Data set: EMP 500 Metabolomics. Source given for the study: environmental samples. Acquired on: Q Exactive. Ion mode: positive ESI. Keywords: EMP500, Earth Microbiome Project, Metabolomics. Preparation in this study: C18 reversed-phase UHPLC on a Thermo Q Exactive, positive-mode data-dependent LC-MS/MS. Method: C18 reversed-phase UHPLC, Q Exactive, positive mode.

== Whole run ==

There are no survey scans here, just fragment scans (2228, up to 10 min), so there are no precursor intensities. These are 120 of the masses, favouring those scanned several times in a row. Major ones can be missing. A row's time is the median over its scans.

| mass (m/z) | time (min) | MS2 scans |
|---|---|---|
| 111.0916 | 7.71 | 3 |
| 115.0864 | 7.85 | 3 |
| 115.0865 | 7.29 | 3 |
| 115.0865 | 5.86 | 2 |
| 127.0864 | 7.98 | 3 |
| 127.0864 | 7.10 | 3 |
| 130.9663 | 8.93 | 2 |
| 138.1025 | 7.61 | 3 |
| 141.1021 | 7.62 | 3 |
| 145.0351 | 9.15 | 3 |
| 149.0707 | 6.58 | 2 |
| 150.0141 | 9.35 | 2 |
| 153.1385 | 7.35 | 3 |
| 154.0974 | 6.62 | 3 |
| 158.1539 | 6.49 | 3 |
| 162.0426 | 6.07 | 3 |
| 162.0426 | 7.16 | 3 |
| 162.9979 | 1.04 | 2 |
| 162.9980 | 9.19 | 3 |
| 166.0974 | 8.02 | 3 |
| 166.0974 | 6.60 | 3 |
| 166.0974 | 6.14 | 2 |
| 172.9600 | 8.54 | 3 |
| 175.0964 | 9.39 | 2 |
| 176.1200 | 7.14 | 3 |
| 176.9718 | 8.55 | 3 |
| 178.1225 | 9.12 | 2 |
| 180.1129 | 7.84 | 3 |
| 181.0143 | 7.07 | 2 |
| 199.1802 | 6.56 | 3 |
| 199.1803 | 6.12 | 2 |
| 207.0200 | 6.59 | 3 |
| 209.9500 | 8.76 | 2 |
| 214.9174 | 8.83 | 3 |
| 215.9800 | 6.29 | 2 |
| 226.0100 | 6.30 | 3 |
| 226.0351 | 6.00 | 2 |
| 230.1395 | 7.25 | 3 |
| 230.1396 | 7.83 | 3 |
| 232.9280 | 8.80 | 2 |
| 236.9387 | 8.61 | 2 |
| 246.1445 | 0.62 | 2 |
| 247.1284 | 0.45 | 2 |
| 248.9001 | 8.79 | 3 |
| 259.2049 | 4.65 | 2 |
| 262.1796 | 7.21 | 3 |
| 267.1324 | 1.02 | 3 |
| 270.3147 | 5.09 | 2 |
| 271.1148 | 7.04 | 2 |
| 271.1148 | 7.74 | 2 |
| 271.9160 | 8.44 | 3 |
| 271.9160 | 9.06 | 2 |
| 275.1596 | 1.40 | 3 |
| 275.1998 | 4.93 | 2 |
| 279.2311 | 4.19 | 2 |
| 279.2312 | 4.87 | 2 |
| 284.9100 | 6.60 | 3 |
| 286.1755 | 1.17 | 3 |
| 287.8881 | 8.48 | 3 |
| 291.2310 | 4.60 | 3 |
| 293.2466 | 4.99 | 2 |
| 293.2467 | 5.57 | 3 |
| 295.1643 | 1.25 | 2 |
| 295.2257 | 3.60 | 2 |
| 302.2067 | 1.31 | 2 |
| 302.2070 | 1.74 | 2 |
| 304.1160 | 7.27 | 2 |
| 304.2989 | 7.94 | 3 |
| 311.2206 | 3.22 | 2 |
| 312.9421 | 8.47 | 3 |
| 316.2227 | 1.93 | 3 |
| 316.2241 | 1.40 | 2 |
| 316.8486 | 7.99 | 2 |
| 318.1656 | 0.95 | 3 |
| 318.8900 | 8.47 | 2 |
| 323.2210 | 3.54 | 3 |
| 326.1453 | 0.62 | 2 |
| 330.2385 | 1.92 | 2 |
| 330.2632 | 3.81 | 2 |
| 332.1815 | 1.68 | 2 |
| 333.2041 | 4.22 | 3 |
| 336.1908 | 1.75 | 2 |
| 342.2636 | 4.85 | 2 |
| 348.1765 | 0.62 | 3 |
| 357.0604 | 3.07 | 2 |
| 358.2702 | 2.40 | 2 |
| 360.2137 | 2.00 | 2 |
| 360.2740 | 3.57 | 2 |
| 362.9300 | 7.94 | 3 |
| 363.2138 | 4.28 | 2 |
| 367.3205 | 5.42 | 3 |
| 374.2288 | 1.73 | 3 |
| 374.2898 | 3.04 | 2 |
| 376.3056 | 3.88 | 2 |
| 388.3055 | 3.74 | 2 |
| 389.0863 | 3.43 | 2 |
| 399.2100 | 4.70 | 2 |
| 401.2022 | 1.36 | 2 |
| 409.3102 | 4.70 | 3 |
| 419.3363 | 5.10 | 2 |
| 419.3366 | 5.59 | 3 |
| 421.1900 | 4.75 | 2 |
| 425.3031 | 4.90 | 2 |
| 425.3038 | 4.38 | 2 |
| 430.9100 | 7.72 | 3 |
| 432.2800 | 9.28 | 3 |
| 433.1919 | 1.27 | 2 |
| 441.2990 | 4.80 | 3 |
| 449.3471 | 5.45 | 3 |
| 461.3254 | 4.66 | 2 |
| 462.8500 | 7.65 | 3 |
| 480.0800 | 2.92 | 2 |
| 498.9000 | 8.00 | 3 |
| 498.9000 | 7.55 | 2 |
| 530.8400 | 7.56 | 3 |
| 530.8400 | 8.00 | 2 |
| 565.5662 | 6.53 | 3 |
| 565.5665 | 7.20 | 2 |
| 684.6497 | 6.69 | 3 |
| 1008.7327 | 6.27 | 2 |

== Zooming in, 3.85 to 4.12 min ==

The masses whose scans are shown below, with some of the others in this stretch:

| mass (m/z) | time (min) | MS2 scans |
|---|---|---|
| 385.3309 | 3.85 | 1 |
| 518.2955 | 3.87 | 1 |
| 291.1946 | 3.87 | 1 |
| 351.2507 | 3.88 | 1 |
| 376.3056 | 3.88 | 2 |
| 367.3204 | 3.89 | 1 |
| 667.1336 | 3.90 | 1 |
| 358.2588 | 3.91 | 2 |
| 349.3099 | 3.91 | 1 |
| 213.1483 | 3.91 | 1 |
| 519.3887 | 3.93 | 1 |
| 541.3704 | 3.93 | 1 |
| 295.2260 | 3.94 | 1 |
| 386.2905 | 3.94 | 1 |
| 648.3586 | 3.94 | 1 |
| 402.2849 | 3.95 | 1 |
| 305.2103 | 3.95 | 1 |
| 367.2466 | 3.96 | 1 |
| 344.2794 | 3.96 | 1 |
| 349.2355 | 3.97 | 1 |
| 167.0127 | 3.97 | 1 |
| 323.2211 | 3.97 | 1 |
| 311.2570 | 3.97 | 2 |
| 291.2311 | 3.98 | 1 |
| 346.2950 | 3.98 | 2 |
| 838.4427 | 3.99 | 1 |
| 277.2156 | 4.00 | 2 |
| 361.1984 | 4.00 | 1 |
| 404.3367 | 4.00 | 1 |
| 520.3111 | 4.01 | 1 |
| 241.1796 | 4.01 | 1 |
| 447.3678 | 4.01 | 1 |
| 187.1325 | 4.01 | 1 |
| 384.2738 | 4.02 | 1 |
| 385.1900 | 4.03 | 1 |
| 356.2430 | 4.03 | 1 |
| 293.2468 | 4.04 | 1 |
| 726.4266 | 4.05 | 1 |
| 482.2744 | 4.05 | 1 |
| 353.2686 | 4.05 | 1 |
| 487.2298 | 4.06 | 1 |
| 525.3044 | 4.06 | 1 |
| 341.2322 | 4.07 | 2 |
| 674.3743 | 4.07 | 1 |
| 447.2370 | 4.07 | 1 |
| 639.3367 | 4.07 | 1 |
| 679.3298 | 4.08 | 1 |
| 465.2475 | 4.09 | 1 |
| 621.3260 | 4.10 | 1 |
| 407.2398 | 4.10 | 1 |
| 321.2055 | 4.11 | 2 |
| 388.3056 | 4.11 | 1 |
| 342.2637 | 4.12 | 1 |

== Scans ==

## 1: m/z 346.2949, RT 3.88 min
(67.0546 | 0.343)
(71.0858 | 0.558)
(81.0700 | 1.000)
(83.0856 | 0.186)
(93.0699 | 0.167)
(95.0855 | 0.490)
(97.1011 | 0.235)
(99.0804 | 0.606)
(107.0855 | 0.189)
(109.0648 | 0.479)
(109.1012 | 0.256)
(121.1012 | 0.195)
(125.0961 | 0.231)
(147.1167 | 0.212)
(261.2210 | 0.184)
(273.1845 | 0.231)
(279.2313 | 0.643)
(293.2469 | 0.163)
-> Likely formula C19H36O4 ([M+NH4]+, ion C19H40NO4+).
Annotated peaks: m/z 67.0546 C5H7+ | m/z 71.0858 C5H11+ | m/z 81.0700 C6H9+ | m/z 83.0856 C6H11+ | m/z 93.0699 C7H9+ | m/z 95.0855 C7H11+ | m/z 97.1011 C7H13+ | m/z 99.0804 C6H11O+ | m/z 107.0855 C8H11+ | m/z 109.0648 C7H9O+ | m/z 109.1012 C8H13+ | m/z 121.1012 C9H13+ | m/z 125.0961 C8H13O+ | m/z 147.1167 C11H15+ | m/z 261.2210 C18H29O+ | m/z 279.2313 C18H31O2+ | m/z 293.2469 C19H33O2+ loss of 2 H2O + NH3

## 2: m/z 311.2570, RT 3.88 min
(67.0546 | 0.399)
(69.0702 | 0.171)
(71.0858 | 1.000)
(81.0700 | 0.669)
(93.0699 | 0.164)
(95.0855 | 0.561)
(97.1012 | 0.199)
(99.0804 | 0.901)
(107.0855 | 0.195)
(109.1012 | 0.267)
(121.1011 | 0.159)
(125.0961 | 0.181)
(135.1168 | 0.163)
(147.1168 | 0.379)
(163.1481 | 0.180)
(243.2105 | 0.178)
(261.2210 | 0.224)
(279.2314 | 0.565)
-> Elutes with scan 1, and the two masses fit one molecule, C19H36O4, as [M+NH4]+ there and [M+H-H2O]+ here. Without that clue: A weak lead: FA 18:2;O methyl ester, C19H34O3, [M+H]+.
Annotated peaks: m/z 67.0546 C5H7+ | m/z 69.0702 C5H9+ | m/z 71.0858 C5H11+ | m/z 81.0700 C6H9+ | m/z 93.0699 C7H9+ | m/z 95.0855 C7H11+ | m/z 97.1012 C7H13+ | m/z 99.0804 C6H11O+ | m/z 107.0855 C8H11+ | m/z 109.1012 C8H13+ | m/z 121.1011 C9H13+ loss of C10H22O3 | m/z 125.0961 C8H13O+ loss of C11H22O2 | m/z 135.1168 C10H15+ loss of C9H20O3 | m/z 147.1168 C11H15+ | m/z 163.1481 C12H19+ loss of C7H16O3 | m/z 243.2105 C18H27+ | m/z 261.2210 C18H29O+ | m/z 279.2314 C18H31O2+ loss of CH4O

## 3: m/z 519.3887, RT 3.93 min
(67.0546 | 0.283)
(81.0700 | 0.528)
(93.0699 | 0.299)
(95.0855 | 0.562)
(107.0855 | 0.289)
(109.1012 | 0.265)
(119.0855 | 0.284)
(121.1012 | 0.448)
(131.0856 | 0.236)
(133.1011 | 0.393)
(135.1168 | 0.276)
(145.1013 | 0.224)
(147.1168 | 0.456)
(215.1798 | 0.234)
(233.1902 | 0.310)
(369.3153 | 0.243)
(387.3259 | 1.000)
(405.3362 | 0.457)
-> Formula candidates: C28H55O8+, score 0.80. Top candidate: [M+H]+ of C28H54O8. Under C28H55O8+: fragments: 405.3362 C26H45O3+, 387.3259 C26H43O2+, 369.3153 C26H41O+, 233.1902 C16H25O+, 215.1798 C16H23+, 147.1168 C11H15+, 145.1013 C11H13+, 135.1168 C10H15+, 133.1011 C10H13+, 131.0856 C10H11+, 121.1012 C9H13+, 119.0855 C9H11+, 109.1012 C8H13+, 107.0855 C8H11+, 95.0855 C7H11+, 93.0699 C7H9+, 81.0700 C6H9+, 67.0546 C5H7+.

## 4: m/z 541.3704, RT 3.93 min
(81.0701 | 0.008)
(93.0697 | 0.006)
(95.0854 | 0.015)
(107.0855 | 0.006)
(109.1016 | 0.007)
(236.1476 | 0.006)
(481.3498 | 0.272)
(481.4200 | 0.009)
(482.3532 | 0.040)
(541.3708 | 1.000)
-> Losses from the precursor: C2H4O2 to 481.3498. Fragments with one fitting formula: 95.0854 C7H11+.

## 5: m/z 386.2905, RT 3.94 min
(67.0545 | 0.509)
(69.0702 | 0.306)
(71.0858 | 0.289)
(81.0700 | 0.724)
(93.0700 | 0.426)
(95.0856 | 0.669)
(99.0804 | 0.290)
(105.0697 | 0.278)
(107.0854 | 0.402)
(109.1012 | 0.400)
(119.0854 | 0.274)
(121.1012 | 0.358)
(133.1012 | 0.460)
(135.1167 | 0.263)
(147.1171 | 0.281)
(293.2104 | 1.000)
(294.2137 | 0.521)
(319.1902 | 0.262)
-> Ion formula C21H40NO5+; adduct and structure open.
Annotated peaks: m/z 67.0545 C5H7+ | m/z 69.0702 C5H9+ | m/z 71.0858 C5H11+ | m/z 81.0700 C6H9+ | m/z 93.0700 C7H9+ | m/z 95.0856 C7H11+ | m/z 99.0804 C6H11O+ | m/z 105.0697 C8H9+ | m/z 107.0854 C8H11+ | m/z 109.1012 C8H13+ | m/z 119.0854 C9H11+ | m/z 121.1012 C9H13+ | m/z 133.1012 C10H13+ | m/z 135.1167 C10H15+ | m/z 147.1171 C11H15+ | m/z 293.2104 C18H29O3+

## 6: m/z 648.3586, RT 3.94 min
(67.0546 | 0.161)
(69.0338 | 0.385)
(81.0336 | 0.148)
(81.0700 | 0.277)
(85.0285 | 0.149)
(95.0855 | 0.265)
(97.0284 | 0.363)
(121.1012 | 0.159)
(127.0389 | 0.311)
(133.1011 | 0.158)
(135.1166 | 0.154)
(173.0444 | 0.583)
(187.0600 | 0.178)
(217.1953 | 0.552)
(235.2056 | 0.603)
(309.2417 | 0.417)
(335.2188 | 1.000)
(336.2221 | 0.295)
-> Likely formula C31H50O13 ([M+NH4]+, ion C31H54NO13+).
Annotated peaks: m/z 67.0546 C5H7+ | m/z 69.0338 C4H5O+ | m/z 81.0336 C5H5O+ | m/z 81.0700 C6H9+ | m/z 85.0285 C4H5O2+ | m/z 95.0855 C7H11+ | m/z 97.0284 C5H5O2+ | m/z 121.1012 C9H13+ | m/z 127.0389 C6H7O3+ | m/z 133.1011 C10H13+ | m/z 135.1166 C10H15+ | m/z 173.0444 C7H9O5+ | m/z 187.0600 C8H11O5+ | m/z 217.1953 C16H25+ | m/z 235.2056 C16H27O+ | m/z 309.2417 C19H33O3+

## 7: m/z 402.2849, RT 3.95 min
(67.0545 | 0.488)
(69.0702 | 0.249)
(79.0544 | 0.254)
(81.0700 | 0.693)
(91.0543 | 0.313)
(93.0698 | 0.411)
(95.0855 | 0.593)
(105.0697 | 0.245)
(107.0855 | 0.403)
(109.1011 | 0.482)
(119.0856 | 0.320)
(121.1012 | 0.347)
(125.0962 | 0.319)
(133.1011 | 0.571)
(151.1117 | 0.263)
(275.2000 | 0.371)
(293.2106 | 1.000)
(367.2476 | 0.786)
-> Likely formula C21H36O6 ([M+NH4]+, ion C21H40NO6+).
Annotated peaks: m/z 67.0545 C5H7+ | m/z 69.0702 C5H9+ | m/z 79.0544 C6H7+ | m/z 81.0700 C6H9+ | m/z 91.0543 C7H7+ | m/z 93.0698 C7H9+ | m/z 95.0855 C7H11+ | m/z 105.0697 C8H9+ | m/z 107.0855 C8H11+ | m/z 109.1011 C8H13+ | m/z 119.0856 C9H11+ | m/z 121.1012 C9H13+ | m/z 125.0962 C8H13O+ | m/z 133.1011 C10H13+ | m/z 151.1117 C10H15O+ | m/z 275.2000 C18H27O2+ | m/z 293.2106 C18H29O3+ | m/z 367.2476 C21H35O5+ loss of H2O + NH3

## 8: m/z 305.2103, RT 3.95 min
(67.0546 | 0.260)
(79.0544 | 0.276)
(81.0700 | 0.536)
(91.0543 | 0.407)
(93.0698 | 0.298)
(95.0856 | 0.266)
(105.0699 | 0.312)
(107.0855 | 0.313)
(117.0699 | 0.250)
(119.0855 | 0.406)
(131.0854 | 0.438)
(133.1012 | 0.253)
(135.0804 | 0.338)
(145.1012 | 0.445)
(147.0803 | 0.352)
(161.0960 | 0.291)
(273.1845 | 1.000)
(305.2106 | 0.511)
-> Ion formula C19H29O3+; adduct and structure open.
Annotated peaks: m/z 67.0546 C5H7+ | m/z 79.0544 C6H7+ | m/z 81.0700 C6H9+ | m/z 91.0543 C7H7+ | m/z 93.0698 C7H9+ | m/z 95.0856 C7H11+ | m/z 105.0699 C8H9+ | m/z 107.0855 C8H11+ loss of C11H18O3 | m/z 117.0699 C9H9+ loss of C10H20O3 | m/z 119.0855 C9H11+ loss of C10H18O3 | m/z 131.0854 C10H11+ loss of C9H18O3 | m/z 133.1012 C10H13+ loss of C9H16O3 | m/z 135.0804 C9H11O+ loss of C10H18O2 | m/z 145.1012 C11H13+ loss of C8H16O3 | m/z 147.0803 C10H11O+ loss of C9H18O2 | m/z 161.0960 C11H13O+ loss of C8H16O2 | m/z 273.1845 C18H25O2+ loss of CH4O | m/z 305.2106 C19H29O3+ precursor

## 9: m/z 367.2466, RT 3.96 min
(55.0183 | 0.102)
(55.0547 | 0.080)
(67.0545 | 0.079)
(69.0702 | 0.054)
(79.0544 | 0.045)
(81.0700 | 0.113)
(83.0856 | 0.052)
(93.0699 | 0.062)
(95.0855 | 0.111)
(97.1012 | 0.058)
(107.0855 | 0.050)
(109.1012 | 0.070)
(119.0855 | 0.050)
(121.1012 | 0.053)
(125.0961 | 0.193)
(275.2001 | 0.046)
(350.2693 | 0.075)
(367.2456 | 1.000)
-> Appears at about the same time as scan 7, and the two masses fit one molecule, C21H36O6, as [M+NH4]+ there and [M+H-H2O]+ here. That would make the ion C21H35O5+.
Annotated peaks: m/z 55.0183 C3H3O+ | m/z 55.0547 C4H7+ | m/z 67.0545 C5H7+ | m/z 69.0702 C5H9+ | m/z 79.0544 C6H7+ | m/z 81.0700 C6H9+ | m/z 83.0856 C6H11+ | m/z 93.0699 C7H9+ | m/z 95.0855 C7H11+ | m/z 97.1012 C7H13+ | m/z 107.0855 C8H11+ | m/z 109.1012 C8H13+ | m/z 119.0855 C9H11+ | m/z 121.1012 C9H13+ | m/z 125.0961 C8H13O+ | m/z 275.2001 C18H27O2+ loss of C3H8O3 | m/z 367.2456 C21H35O5+ precursor

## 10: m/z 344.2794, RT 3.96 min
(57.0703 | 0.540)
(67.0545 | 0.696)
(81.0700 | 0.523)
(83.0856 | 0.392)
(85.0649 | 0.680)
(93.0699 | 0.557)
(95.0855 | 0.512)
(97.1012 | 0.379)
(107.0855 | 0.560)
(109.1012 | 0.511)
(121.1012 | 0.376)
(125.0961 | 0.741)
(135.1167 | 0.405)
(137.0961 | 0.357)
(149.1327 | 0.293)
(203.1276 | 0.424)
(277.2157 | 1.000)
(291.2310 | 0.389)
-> Ion formula C19H38NO4+; adduct and structure open.
Annotated peaks: m/z 57.0703 C4H9+ | m/z 67.0545 C5H7+ | m/z 81.0700 C6H9+ | m/z 83.0856 C6H11+ | m/z 85.0649 C5H9O+ | m/z 93.0699 C7H9+ | m/z 95.0855 C7H11+ | m/z 97.1012 C7H13+ | m/z 107.0855 C8H11+ | m/z 109.1012 C8H13+ | m/z 121.1012 C9H13+ | m/z 125.0961 C8H13O+ | m/z 135.1167 C10H15+ | m/z 137.0961 C9H13O+ | m/z 149.1327 C11H17+ | m/z 203.1276 C10H19O4+ loss of C9H19N | m/z 277.2157 C18H29O2+ | m/z 291.2310 C19H31O2+ loss of 2 H2O + NH3

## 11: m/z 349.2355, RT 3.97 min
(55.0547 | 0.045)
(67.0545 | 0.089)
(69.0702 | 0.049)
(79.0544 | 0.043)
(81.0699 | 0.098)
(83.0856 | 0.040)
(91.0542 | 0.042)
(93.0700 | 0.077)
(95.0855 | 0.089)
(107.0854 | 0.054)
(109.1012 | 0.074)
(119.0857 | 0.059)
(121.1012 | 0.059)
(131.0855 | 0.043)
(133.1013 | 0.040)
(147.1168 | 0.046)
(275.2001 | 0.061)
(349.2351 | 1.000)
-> Ion formula C21H33O4+; adduct and structure open.
Annotated peaks: m/z 55.0547 C4H7+ | m/z 67.0545 C5H7+ | m/z 69.0702 C5H9+ | m/z 79.0544 C6H7+ | m/z 81.0699 C6H9+ | m/z 83.0856 C6H11+ | m/z 91.0542 C7H7+ | m/z 93.0700 C7H9+ | m/z 95.0855 C7H11+ | m/z 107.0854 C8H11+ | m/z 109.1012 C8H13+ | m/z 119.0857 C9H11+ | m/z 121.1012 C9H13+ | m/z 131.0855 C10H11+ | m/z 133.1013 C10H13+ | m/z 147.1168 C11H15+ | m/z 275.2001 C18H27O2+ loss of C3H6O2 | m/z 349.2351 C21H33O4+ precursor

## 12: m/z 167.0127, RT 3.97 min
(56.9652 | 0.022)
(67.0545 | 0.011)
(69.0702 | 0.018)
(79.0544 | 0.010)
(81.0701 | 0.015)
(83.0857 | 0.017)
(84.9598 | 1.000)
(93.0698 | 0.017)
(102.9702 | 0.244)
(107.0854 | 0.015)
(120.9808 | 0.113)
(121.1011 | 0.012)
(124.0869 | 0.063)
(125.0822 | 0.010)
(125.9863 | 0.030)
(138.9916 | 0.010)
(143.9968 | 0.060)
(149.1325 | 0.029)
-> Likely inorganic or metal-containing ion.

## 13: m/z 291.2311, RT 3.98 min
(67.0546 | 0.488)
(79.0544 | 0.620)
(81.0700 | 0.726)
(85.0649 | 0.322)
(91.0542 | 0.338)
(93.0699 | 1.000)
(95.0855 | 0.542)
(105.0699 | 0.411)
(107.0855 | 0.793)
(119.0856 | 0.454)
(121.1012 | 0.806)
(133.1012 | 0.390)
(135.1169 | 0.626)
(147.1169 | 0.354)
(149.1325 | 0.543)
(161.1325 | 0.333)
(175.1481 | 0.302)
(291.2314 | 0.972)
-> Ion formula C19H31O2+; adduct and structure open. Likely class: Fatty Acyls.
Annotated peaks: m/z 67.0546 C5H7+ | m/z 79.0544 C6H7+ | m/z 81.0700 C6H9+ | m/z 85.0649 C5H9O+ | m/z 91.0542 C7H7+ | m/z 93.0699 C7H9+ loss of C12H22O2 | m/z 95.0855 C7H11+ loss of C12H20O2 | m/z 105.0699 C8H9+ loss of C11H22O2 | m/z 107.0855 C8H11+ loss of C11H20O2 | m/z 119.0856 C9H11+ loss of C10H20O2 | m/z 121.1012 C9H13+ loss of C10H18O2 | m/z 133.1012 C10H13+ loss of C9H18O2 | m/z 135.1169 C10H15+ loss of C9H16O2 | m/z 147.1169 C11H15+ loss of C8H16O2 | m/z 149.1325 C11H17+ loss of C8H14O2 | m/z 161.1325 C12H17+ loss of C7H14O2 | m/z 175.1481 C13H19+ loss of C6H12O2 | m/z 291.2314 C19H31O2+ precursor

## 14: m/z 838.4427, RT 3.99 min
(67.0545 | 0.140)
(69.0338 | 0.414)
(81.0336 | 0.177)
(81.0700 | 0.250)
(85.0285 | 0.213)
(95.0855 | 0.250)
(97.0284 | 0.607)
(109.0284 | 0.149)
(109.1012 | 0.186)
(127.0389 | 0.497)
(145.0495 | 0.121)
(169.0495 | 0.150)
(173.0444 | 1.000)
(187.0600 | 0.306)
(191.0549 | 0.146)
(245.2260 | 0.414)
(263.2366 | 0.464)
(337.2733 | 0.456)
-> Fragments with one fitting formula: 127.0389 C6H7O3+, 109.1012 C8H13+, 109.0284 C6H5O2+, 97.0284 C5H5O2+, 95.0855 C7H11+, 85.0285 C4H5O2+, 81.0700 C6H9+, 81.0336 C5H5O+, 69.0338 C4H5O+, 67.0545 C5H7+.

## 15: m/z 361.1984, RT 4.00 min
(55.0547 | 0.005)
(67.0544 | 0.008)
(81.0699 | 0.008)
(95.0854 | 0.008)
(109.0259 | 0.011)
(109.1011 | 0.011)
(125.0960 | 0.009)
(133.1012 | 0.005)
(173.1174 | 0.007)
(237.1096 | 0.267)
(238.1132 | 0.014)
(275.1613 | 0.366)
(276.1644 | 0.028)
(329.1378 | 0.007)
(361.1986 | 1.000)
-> Likely formula C19H30O5 ([M+Na]+, ion C19H30NaO5+).
Annotated peaks: m/z 237.1096 C11H18NaO4+ loss of C8H12O | m/z 275.1613 C15H24NaO3+ loss of C4H6O2 | m/z 361.1986 C19H30NaO5+ precursor

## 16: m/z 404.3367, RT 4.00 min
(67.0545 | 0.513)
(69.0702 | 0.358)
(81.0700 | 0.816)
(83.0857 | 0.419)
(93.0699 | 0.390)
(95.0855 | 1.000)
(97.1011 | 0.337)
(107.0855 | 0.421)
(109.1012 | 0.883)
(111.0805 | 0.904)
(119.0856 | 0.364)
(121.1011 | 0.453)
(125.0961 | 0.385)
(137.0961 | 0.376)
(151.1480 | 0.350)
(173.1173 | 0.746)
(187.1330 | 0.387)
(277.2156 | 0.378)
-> Likely formula C22H42O5 ([M+NH4]+, ion C22H46NO5+).
Annotated peaks: m/z 67.0545 C5H7+ | m/z 69.0702 C5H9+ | m/z 81.0700 C6H9+ | m/z 83.0857 C6H11+ | m/z 93.0699 C7H9+ | m/z 95.0855 C7H11+ | m/z 97.1011 C7H13+ | m/z 107.0855 C8H11+ | m/z 109.1012 C8H13+ | m/z 111.0805 C7H11O+ | m/z 119.0856 C9H11+ | m/z 121.1011 C9H13+ | m/z 125.0961 C8H13O+ | m/z 137.0961 C9H13O+ | m/z 151.1480 C11H19+ | m/z 173.1173 C9H17O3+ | m/z 187.1330 C10H19O3+

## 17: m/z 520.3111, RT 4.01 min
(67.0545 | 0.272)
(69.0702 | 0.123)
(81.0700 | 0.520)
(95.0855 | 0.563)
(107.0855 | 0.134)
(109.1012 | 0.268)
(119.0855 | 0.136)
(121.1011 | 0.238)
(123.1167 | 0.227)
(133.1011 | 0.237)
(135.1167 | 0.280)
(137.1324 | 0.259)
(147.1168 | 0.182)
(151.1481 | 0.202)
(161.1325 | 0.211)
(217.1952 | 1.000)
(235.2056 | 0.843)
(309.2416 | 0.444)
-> Best ion formula, uncertain: C29H46NO5S+. A better scan would help confirm this.
Annotated peaks: m/z 67.0545 C5H7+ | m/z 69.0702 C5H9+ | m/z 81.0700 C6H9+ | m/z 95.0855 C7H11+ | m/z 107.0855 C8H11+ | m/z 109.1012 C8H13+ | m/z 119.0855 C9H11+ | m/z 121.1011 C9H13+ | m/z 123.1167 C9H15+ | m/z 133.1011 C10H13+ | m/z 135.1167 C10H15+ | m/z 137.1324 C10H17+ | m/z 147.1168 C11H15+ | m/z 151.1481 C11H19+ | m/z 161.1325 C12H17+ | m/z 217.1952 C16H25+ | m/z 235.2056 C16H27O+ | m/z 309.2416 C19H33O3+

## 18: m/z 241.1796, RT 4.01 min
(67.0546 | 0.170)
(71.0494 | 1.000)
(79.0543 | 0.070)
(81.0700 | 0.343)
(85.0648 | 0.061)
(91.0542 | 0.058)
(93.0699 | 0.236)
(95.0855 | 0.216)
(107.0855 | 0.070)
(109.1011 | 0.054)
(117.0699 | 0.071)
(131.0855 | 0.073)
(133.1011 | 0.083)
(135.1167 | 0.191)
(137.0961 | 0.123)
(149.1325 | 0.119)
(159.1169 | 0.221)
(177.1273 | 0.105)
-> Ion formula C14H25O3+; adduct and structure open.
Annotated peaks: m/z 67.0546 C5H7+ loss of C9H18O3 | m/z 71.0494 C4H7O+ loss of C10H18O2 | m/z 79.0543 C6H7+ loss of C8H18O3 | m/z 81.0700 C6H9+ loss of C8H16O3 | m/z 85.0648 C5H9O+ loss of C9H16O2 | m/z 91.0542 C7H7+ | m/z 93.0699 C7H9+ loss of C7H16O3 | m/z 95.0855 C7H11+ loss of C7H14O3 | m/z 107.0855 C8H11+ loss of C6H14O3 | m/z 109.1011 C8H13+ loss of C6H12O3 | m/z 117.0699 C9H9+ | m/z 131.0855 C10H11+ | m/z 135.1167 C10H15+ loss of C4H10O3 | m/z 137.0961 C9H13O+ loss of C5H12O2 | m/z 149.1325 C11H17+ loss of C3H8O3 | m/z 159.1169 C12H15+ | m/z 177.1273 C12H17O+

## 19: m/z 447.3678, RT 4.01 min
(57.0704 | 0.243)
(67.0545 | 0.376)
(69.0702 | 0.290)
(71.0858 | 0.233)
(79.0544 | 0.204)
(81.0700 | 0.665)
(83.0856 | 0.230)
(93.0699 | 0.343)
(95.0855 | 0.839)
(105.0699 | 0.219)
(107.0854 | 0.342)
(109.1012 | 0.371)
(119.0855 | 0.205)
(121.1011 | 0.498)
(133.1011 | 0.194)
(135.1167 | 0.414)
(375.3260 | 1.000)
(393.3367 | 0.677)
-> Likely formula C25H50O6 ([M+H]+, ion C25H51O6+). A better scan would help confirm this.
Annotated peaks: m/z 57.0704 C4H9+ | m/z 67.0545 C5H7+ | m/z 69.0702 C5H9+ | m/z 71.0858 C5H11+ | m/z 79.0544 C6H7+ | m/z 81.0700 C6H9+ | m/z 83.0856 C6H11+ | m/z 93.0699 C7H9+ | m/z 95.0855 C7H11+ | m/z 105.0699 C8H9+ | m/z 107.0854 C8H11+ | m/z 109.1012 C8H13+ | m/z 119.0855 C9H11+ | m/z 121.1011 C9H13+ | m/z 133.1011 C10H13+ | m/z 135.1167 C10H15+ | m/z 375.3260 C25H43O2+ | m/z 393.3367 C25H45O3+ loss of 3 H2O

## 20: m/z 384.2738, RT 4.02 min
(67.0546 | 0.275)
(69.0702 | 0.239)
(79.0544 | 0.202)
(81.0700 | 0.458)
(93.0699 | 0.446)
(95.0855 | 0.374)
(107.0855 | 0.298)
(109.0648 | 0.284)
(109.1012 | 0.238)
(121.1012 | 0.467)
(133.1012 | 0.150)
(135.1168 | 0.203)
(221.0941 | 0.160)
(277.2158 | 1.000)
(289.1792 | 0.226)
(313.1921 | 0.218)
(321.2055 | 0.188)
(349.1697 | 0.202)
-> Best ion formula, uncertain: C21H38NO5+.
Annotated peaks: m/z 67.0546 C5H7+ | m/z 69.0702 C5H9+ | m/z 79.0544 C6H7+ | m/z 81.0700 C6H9+ | m/z 93.0699 C7H9+ | m/z 95.0855 C7H11+ | m/z 107.0855 C8H11+ | m/z 109.0648 C7H9O+ | m/z 109.1012 C8H13+ | m/z 121.1012 C9H13+ | m/z 133.1012 C10H13+ | m/z 135.1168 C10H15+ | m/z 277.2158 C18H29O2+ loss of C3H9NO3 | m/z 289.1792 C18H25O3+ | m/z 321.2055 C19H29O4+

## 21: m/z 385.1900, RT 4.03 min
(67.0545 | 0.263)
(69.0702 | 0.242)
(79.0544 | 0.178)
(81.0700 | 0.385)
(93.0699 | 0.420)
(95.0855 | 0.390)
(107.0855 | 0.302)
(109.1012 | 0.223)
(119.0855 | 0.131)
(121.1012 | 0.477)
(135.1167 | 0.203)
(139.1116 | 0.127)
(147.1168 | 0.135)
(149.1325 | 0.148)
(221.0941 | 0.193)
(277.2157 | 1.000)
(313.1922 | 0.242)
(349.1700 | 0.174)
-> Formula candidates: C21H31NaO3P+, score 0.15. Losses from the precursor: 2 H2O to 349.1700. Fragments with one fitting formula: 149.1325 C11H17+, 147.1168 C11H15+, 135.1167 C10H15+, 121.1012 C9H13+, 119.0855 C9H11+, 109.1012 C8H13+, 107.0855 C8H11+, 95.0855 C7H11+, 93.0699 C7H9+, 81.0700 C6H9+, 79.0544 C6H7+, 69.0702 C5H9+, 67.0545 C5H7+.

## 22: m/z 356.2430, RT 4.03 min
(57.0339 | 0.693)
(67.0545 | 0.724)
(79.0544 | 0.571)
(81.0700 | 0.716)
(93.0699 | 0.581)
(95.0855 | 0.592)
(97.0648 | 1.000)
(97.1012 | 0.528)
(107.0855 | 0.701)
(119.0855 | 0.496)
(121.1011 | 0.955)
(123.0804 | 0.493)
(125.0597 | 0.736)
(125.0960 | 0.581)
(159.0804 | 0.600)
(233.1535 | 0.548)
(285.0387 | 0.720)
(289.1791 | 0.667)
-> Elutes with scan 15, and the two masses fit one molecule, C19H30O5, as [M+Na]+ there and [M+NH4]+ here. So this ion is probably C19H34NO5+.
Annotated peaks: m/z 57.0339 C3H5O+ | m/z 67.0545 C5H7+ | m/z 79.0544 C6H7+ | m/z 81.0700 C6H9+ | m/z 93.0699 C7H9+ | m/z 95.0855 C7H11+ | m/z 97.0648 C6H9O+ | m/z 97.1012 C7H13+ | m/z 107.0855 C8H11+ | m/z 119.0855 C9H11+ | m/z 121.1011 C9H13+ | m/z 123.0804 C8H11O+ | m/z 125.0597 C7H9O2+ | m/z 125.0960 C8H13O+ | m/z 159.0804 C11H11O+ | m/z 289.1791 C18H25O3+

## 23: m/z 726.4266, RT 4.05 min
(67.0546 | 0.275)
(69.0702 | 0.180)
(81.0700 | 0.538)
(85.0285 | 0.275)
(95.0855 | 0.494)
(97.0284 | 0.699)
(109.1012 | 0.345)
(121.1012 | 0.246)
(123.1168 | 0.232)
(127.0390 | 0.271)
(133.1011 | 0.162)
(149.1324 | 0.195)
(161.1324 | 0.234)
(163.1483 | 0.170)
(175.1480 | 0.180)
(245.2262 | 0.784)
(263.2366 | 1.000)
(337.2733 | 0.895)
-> Formula candidates: C34H64NO15+, score 0.72. Top candidate: [M+NH4]+ of C34H60O15. Under C34H64NO15+: assigned ions: 337.2733 C21H37O3+, 263.2366 C18H31O+, 245.2262 C18H29+, 175.1480 C13H19+, 163.1483 C12H19+, 161.1324 C12H17+, 149.1324 C11H17+, 133.1011 C10H13+, 127.0390 C6H7O3+, 123.1168 C9H15+, 121.1012 C9H13+, 109.1012 C8H13+, 97.0284 C5H5O2+, 95.0855 C7H11+, 85.0285 C4H5O2+, 81.0700 C6H9+, 69.0702 C5H9+, 67.0546 C5H7+.

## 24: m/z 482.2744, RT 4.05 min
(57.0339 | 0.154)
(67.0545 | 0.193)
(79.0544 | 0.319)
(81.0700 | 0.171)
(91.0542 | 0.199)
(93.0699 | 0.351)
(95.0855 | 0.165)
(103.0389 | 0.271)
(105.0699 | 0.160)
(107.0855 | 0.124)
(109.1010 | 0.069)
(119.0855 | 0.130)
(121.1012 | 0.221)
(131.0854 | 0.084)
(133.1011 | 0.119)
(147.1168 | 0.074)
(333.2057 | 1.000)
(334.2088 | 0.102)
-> Likely formula C25H36O8 ([M+NH4]+, ion C25H40NO8+).
Annotated peaks: m/z 57.0339 C3H5O+ | m/z 67.0545 C5H7+ | m/z 79.0544 C6H7+ | m/z 81.0700 C6H9+ | m/z 91.0542 C7H7+ | m/z 93.0699 C7H9+ | m/z 95.0855 C7H11+ | m/z 103.0389 C4H7O3+ | m/z 105.0699 C8H9+ | m/z 107.0855 C8H11+ | m/z 109.1010 C8H13+ | m/z 119.0855 C9H11+ | m/z 121.1012 C9H13+ | m/z 131.0854 C10H11+ | m/z 133.1011 C10H13+ | m/z 147.1168 C11H15+ | m/z 333.2057 C20H29O4+ loss of C5H11NO4

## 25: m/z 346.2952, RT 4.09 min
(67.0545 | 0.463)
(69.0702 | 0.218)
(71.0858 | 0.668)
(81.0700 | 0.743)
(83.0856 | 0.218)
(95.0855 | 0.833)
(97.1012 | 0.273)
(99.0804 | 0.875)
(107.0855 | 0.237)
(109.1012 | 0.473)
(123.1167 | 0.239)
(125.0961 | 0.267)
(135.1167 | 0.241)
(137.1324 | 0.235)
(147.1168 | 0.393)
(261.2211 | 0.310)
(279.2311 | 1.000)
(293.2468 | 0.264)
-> A weak lead: FA 19:1;O2, C19H36O4, [M+NH4]+.
Annotated peaks: m/z 67.0545 C5H7+ | m/z 69.0702 C5H9+ | m/z 71.0858 C5H11+ | m/z 81.0700 C6H9+ | m/z 83.0856 C6H11+ | m/z 95.0855 C7H11+ | m/z 97.1012 C7H13+ | m/z 99.0804 C6H11O+ | m/z 107.0855 C8H11+ | m/z 109.1012 C8H13+ | m/z 123.1167 C9H15+ | m/z 125.0961 C8H13O+ | m/z 135.1167 C10H15+ | m/z 137.1324 C10H17+ | m/z 147.1168 C11H15+ | m/z 261.2211 C18H29O+ | m/z 279.2311 C18H31O2+ | m/z 293.2468 C19H33O2+ loss of 2 H2O + NH3

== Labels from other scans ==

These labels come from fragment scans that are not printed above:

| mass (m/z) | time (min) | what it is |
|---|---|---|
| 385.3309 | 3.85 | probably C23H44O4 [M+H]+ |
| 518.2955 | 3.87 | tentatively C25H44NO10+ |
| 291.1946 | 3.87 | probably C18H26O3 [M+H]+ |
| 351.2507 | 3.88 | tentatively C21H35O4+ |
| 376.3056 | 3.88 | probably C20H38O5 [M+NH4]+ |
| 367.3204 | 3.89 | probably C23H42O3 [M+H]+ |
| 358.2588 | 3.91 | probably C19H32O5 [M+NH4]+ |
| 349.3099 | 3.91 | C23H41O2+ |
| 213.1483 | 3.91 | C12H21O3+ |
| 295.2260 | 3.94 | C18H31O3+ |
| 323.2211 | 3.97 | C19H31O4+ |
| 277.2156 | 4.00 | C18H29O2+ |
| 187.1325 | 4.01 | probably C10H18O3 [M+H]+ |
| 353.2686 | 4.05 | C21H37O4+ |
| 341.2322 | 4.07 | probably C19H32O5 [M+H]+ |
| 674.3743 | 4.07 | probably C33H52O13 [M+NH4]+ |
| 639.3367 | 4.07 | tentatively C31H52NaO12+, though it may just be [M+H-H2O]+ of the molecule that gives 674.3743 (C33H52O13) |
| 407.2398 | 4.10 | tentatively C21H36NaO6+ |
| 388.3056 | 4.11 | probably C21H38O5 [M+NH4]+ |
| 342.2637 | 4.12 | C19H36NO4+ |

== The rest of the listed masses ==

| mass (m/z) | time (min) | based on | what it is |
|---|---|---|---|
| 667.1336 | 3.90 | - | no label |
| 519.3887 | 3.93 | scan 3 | no label |
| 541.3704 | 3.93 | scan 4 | no label |
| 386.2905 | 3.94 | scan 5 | C21H40NO5+ |
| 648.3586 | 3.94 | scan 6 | probably C31H50O13 [M+NH4]+ |
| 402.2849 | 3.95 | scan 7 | probably C21H36O6 [M+NH4]+ |
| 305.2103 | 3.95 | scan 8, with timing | probably [M+H-2H2O]+ of the molecule that gives 358.2588 (C19H32O5) |
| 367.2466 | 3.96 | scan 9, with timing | probably [M+H-H2O]+ of the molecule that gives 402.2849 (C21H36O6) |
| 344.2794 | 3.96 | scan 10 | C19H38NO4+ |
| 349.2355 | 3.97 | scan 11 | C21H33O4+ |
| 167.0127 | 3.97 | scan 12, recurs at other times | probably an inorganic or metal-containing ion (perhaps background, or a peak's tail) |
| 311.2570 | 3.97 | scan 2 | tentatively FA 18:2;O methyl ester, C19H34O3 [M+H]+ |
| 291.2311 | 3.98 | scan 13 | C19H31O2+ |
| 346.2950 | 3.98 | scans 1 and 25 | tentatively FA 19:1;O2, C19H36O4 [M+NH4]+ |
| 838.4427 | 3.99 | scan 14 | no label |
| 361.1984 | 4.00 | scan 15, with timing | probably [M+Na]+ of the molecule that gives 356.2430 (C19H30O5) |
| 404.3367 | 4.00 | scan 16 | probably C22H42O5 [M+NH4]+ |
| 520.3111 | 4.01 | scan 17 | tentatively C29H46NO5S+ |
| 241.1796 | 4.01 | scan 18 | C14H25O3+ |
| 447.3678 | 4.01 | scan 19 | probably C25H50O6 [M+H]+ |
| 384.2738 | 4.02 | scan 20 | tentatively C21H38NO5+ |
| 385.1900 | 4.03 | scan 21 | no label |
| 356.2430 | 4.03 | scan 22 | probably C19H30O5 [M+NH4]+ |
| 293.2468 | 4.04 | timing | probably [M+H-H2O]+ of the molecule that gives 311.2570 (tentatively FA 18:2;O methyl ester) |
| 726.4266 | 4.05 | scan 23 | no label |
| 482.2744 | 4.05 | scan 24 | probably C25H36O8 [M+NH4]+ |
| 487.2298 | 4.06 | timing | probably [M+Na]+ of the molecule that gives 482.2744 (C25H36O8) |
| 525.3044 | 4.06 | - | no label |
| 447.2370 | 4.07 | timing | probably [M+H-H2O]+ of the molecule that gives 482.2744 (C25H36O8) |
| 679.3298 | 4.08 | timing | probably [M+Na]+ of the molecule that gives 674.3743 (C33H52O13) |
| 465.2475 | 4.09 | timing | probably [M+H]+ of the molecule that gives 482.2744 (C25H36O8) |
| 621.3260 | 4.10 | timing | probably [M+H-2H2O]+ of the molecule that gives 674.3743 (C33H52O13) |
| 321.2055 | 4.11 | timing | probably [M+H-H2O]+ of the molecule that gives 356.2430 (C19H30O5) |

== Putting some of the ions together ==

- At 3.91 min, 2 masses probably come from one molecule, C19H32O5: 358.2588 [M+NH4]+ and 305.2103 [M+H-2H2O]+.
- At 3.95 min, 2 masses probably come from one molecule, C21H36O6: 402.2849 [M+NH4]+ and 367.2466 [M+H-H2O]+.
- At 3.97 min, 2 masses probably come from one molecule, tentatively FA 18:2;O methyl ester (C19H34O3): 311.2570 [M+H]+ and 293.2468 [M+H-H2O]+.
- At 4.03 min, 3 masses probably come from one molecule, C19H30O5: 356.2430 [M+NH4]+, 361.1984 [M+Na]+ and 321.2055 [M+H-H2O]+.
- At 4.05 min, 4 masses probably come from one molecule, C25H36O8: 482.2744 [M+NH4]+, 465.2475 [M+H]+, 487.2298 [M+Na]+ and 447.2370 [M+H-H2O]+.
- At 4.07 min, 3 masses probably come from one molecule, C33H52O13: 674.3743 [M+NH4]+, 679.3298 [M+Na]+ and 621.3260 [M+H-2H2O]+.